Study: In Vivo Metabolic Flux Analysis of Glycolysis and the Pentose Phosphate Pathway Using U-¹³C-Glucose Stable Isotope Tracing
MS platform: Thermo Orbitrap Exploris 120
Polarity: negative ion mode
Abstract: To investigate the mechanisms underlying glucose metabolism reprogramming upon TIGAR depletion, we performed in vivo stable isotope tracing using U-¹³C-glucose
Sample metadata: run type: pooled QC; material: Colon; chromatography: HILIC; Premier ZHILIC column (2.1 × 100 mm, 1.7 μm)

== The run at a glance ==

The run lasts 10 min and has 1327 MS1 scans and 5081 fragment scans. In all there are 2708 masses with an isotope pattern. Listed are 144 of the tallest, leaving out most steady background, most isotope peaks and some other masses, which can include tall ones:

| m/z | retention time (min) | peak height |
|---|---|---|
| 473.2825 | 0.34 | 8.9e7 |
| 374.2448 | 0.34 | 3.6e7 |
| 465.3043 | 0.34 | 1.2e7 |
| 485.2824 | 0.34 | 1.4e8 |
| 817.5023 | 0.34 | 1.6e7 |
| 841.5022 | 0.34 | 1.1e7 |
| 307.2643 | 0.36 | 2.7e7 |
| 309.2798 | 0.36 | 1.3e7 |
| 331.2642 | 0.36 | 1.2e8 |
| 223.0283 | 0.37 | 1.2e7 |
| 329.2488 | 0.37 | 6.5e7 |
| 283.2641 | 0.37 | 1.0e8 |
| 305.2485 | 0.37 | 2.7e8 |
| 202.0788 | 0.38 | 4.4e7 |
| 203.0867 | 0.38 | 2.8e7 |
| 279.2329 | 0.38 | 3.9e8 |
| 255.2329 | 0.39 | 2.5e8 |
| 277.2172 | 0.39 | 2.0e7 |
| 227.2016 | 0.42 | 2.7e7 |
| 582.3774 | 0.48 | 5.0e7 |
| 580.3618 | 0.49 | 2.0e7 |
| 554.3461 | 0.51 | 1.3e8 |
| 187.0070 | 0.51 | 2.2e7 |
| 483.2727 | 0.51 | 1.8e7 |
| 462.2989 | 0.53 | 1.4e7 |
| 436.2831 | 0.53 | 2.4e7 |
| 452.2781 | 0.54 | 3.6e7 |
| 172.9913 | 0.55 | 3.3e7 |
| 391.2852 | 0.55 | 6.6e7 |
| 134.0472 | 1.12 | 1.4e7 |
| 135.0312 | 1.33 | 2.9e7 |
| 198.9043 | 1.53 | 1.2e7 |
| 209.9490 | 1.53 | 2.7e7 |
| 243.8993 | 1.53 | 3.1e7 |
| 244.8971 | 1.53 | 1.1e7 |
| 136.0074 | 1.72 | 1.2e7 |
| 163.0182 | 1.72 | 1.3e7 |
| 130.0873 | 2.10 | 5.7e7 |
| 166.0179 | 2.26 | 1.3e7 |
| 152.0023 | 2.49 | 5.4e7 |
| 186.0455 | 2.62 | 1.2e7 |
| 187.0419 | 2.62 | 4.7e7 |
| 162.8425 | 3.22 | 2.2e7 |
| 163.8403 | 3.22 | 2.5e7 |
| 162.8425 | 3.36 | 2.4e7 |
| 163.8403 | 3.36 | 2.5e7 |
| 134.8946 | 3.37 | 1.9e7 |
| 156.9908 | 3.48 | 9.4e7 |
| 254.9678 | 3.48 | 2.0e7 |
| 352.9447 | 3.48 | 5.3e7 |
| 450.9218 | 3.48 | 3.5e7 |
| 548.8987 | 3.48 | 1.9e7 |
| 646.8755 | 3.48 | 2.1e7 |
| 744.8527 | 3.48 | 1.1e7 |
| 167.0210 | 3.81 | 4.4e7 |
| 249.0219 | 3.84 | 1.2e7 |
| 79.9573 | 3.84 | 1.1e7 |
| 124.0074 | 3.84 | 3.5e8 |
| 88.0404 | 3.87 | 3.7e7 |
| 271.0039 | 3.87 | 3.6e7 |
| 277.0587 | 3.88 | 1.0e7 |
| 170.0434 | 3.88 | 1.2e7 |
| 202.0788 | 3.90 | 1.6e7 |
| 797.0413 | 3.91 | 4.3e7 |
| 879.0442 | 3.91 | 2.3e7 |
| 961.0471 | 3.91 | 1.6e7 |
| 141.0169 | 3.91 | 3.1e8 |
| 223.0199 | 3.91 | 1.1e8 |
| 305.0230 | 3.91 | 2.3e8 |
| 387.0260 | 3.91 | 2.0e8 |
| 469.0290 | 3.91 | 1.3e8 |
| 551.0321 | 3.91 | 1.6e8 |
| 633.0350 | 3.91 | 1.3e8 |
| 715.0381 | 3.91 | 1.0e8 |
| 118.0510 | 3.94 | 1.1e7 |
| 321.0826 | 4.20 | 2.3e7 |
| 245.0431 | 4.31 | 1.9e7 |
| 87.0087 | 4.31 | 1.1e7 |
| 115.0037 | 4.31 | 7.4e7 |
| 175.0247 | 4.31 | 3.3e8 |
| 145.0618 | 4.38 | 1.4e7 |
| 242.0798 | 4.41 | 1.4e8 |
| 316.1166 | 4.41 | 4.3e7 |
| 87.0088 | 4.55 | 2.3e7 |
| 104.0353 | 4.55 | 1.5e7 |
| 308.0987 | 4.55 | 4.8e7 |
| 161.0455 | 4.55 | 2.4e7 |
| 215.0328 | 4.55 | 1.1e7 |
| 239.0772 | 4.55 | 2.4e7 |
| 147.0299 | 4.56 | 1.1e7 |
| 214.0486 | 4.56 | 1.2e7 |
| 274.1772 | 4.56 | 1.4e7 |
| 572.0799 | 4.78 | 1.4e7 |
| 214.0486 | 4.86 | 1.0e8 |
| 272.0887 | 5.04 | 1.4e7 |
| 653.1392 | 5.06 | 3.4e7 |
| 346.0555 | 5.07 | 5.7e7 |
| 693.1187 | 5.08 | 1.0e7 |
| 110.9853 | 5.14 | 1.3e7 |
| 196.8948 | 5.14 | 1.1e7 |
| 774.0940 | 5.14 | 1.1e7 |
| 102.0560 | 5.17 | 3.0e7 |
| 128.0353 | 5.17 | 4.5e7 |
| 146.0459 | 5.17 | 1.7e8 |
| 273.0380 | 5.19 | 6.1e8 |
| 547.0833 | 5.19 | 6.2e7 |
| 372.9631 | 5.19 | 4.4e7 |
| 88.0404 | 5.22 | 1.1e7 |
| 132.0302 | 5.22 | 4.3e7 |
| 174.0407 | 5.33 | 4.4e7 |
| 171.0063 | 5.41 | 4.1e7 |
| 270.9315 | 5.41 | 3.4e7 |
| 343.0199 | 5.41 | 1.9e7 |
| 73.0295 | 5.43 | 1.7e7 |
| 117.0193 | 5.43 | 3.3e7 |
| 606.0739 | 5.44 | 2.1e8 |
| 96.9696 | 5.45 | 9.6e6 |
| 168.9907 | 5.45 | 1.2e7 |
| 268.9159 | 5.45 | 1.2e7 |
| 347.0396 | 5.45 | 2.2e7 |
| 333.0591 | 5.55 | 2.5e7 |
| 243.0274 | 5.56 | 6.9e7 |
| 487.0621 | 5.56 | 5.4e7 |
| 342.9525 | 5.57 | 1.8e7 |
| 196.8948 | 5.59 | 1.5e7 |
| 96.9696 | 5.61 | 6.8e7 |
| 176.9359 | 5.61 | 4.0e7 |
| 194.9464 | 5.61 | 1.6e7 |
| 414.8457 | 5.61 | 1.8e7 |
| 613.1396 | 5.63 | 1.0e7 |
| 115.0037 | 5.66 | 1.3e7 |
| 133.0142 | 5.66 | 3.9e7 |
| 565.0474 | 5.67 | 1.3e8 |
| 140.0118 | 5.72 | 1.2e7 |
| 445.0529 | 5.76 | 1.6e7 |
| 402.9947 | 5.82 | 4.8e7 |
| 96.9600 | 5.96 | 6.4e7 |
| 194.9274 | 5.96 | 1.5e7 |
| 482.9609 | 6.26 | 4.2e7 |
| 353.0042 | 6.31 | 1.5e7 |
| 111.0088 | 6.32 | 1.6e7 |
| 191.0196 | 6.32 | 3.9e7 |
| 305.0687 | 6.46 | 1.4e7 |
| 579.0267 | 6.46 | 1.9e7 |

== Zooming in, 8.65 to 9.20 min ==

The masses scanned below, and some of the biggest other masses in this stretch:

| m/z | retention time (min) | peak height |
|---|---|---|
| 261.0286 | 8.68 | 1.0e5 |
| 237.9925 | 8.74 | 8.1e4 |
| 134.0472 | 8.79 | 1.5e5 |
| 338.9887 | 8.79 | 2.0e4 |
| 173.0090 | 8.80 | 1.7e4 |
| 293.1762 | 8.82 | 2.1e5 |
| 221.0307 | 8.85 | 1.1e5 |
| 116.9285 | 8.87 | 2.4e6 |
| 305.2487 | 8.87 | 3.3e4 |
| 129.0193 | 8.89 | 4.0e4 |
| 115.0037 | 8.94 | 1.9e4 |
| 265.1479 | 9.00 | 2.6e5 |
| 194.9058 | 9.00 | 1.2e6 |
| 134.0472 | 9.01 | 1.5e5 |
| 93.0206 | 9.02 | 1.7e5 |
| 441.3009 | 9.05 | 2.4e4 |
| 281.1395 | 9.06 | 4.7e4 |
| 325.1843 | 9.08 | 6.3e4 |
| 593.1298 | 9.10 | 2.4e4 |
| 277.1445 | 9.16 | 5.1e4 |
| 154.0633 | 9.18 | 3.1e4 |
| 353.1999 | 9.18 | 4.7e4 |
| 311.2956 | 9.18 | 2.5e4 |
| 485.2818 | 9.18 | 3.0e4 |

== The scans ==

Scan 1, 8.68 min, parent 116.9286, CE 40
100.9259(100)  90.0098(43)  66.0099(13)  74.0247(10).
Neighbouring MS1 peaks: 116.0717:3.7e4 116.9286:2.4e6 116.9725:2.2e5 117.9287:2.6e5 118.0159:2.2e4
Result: Likely inorganic or metal-containing ion. A better scan would help confirm this.

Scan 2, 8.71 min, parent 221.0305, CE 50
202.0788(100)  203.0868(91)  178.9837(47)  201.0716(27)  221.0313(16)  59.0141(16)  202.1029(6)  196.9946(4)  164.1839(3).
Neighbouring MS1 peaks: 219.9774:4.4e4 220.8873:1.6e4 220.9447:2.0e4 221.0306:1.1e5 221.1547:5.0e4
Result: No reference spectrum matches. No confident formula. Mass differences fit C3H6 to 178.9837. Small ions: 59.0141 C2H3O2-.

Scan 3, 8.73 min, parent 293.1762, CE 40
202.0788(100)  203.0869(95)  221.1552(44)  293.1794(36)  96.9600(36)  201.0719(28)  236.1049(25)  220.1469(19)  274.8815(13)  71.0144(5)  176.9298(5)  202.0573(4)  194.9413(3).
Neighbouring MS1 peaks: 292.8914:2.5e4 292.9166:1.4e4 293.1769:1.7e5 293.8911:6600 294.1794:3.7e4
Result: Best ion formula, uncertain: C17H25O4-. Some main peaks are unassigned, so the spectrum may be mixed.

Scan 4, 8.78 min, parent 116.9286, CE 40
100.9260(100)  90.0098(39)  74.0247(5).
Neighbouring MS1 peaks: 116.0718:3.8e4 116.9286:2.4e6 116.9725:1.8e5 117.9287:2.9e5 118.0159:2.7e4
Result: Likely inorganic or metal-containing ion. A better scan would help confirm this.

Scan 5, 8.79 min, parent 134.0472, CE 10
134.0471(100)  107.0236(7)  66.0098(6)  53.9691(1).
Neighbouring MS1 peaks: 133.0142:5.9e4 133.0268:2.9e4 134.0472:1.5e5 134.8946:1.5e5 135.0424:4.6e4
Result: Composition C5H4N5-; not identified further.

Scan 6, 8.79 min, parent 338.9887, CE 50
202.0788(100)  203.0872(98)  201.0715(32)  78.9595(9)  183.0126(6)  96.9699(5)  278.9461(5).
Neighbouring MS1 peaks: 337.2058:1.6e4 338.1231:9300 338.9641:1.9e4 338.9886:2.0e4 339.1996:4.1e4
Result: Best ion formula, uncertain: C6H13O12P2-. Some main peaks are unassigned, so the spectrum may be mixed. The spectrum may be mixed.

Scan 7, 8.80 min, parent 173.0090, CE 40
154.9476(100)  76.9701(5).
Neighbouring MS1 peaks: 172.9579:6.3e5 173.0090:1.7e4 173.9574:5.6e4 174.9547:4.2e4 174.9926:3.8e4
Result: Composition C6H5O6-; not identified further. This ion alone may not settle the call. Some main peaks are unassigned, so the spectrum may be mixed. The spectrum may be mixed.

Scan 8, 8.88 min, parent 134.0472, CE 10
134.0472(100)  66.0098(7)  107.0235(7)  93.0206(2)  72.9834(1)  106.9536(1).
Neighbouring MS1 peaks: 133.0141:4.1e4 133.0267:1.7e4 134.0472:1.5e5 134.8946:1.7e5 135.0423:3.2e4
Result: Composition C5H4N5-; not identified further.

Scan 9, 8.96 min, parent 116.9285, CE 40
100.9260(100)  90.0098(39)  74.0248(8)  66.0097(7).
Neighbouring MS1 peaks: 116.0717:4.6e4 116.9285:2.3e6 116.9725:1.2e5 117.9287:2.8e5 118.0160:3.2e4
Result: Likely inorganic or metal-containing ion. A better scan would help confirm this.

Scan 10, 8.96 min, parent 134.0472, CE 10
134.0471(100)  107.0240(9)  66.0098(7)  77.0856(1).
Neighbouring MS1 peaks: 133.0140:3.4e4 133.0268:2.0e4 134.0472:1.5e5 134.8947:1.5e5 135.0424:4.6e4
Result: Composition C5H4N5-; not identified further.

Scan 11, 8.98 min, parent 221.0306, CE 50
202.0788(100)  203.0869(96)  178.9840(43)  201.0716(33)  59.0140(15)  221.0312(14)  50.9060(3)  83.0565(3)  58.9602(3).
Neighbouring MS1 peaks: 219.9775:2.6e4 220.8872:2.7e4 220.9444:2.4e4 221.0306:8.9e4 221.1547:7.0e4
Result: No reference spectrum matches. No confident formula. Mass differences fit C3H6 to 178.9840. Small ions: 59.0140 C2H3O2-. The spectrum may be mixed.

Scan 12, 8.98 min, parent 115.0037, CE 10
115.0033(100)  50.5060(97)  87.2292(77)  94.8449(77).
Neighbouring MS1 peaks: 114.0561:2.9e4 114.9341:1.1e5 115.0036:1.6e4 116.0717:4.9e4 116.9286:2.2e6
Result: Composition C4H3O4-; not identified further. A better scan would help confirm this. The spectrum may be mixed.

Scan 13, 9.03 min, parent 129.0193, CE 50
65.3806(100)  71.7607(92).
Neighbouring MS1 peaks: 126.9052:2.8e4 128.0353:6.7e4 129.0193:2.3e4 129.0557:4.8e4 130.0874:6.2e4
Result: Best ion formula, uncertain: C5H5O4-. A better scan would help confirm this. Some main peaks are unassigned, so the spectrum may be mixed. The spectrum may be mixed.

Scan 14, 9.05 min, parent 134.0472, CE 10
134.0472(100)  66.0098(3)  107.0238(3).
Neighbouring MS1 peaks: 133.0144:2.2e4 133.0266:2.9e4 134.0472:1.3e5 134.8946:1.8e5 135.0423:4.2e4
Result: Composition C5H4N5-; not identified further.

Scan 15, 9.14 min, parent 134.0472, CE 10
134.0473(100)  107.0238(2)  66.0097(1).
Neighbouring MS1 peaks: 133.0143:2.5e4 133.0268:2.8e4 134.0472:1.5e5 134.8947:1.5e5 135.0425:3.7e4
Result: Composition C5H4N5-; not identified further.

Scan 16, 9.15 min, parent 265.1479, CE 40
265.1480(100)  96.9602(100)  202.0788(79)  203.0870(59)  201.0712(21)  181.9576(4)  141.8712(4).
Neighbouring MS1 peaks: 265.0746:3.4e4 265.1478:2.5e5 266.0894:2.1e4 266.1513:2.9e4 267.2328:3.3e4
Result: [M-H]- of C12H26O4S; probably Dodecyl sulfate, CCCCCCCCCCCCOS(=O)(=O)O or a near isomer.

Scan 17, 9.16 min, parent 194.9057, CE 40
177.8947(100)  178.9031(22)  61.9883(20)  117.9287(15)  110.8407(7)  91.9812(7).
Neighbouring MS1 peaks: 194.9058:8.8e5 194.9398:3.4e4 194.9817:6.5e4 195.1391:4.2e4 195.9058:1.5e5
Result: Likely inorganic or metal-containing ion.

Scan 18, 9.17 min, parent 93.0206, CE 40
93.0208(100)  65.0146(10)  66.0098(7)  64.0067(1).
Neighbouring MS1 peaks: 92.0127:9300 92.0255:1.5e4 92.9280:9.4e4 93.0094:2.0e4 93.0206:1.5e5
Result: Ion C3HN4-, likely [M-H]- of C3H2N4; structure open.

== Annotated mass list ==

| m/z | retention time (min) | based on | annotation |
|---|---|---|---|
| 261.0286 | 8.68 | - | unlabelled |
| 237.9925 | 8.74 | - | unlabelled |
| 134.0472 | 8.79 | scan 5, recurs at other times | C5H4N5- (perhaps background, or a peak's tail) |
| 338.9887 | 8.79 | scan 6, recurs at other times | tentatively C6H13O12P2- (the spectrum may be mixed) (perhaps background, or a peak's tail) |
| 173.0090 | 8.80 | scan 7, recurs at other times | probably C6H5O6- (the spectrum may be mixed) (perhaps background, or a peak's tail) |
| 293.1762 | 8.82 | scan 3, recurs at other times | tentatively C17H25O4- (the spectrum may be mixed) (perhaps background, or a peak's tail) |
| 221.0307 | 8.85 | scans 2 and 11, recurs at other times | unlabelled (perhaps background, or a peak's tail) |
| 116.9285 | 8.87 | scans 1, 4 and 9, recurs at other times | probably an inorganic or metal-containing ion (perhaps background, or a peak's tail) |
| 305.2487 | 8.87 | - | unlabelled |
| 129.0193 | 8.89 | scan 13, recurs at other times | tentatively C5H5O4- (the spectrum may be mixed) (perhaps background, or a peak's tail) |
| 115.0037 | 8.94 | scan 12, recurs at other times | probably C4H3O4- (the spectrum may be mixed) (perhaps background, or a peak's tail) |
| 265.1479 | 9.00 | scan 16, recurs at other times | likely Dodecyl sulfate or an isomer, C12H26O4S [M-H]-, usually a lab contaminant (perhaps background, or a peak's tail) |
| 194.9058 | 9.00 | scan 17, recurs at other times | probably an inorganic or metal-containing ion (perhaps background, or a peak's tail) |
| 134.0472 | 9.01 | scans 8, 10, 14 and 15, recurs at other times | C5H4N5- (perhaps background, or a peak's tail) |
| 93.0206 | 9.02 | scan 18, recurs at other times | probably C3H2N4 [M-H]- (perhaps background, or a peak's tail) |
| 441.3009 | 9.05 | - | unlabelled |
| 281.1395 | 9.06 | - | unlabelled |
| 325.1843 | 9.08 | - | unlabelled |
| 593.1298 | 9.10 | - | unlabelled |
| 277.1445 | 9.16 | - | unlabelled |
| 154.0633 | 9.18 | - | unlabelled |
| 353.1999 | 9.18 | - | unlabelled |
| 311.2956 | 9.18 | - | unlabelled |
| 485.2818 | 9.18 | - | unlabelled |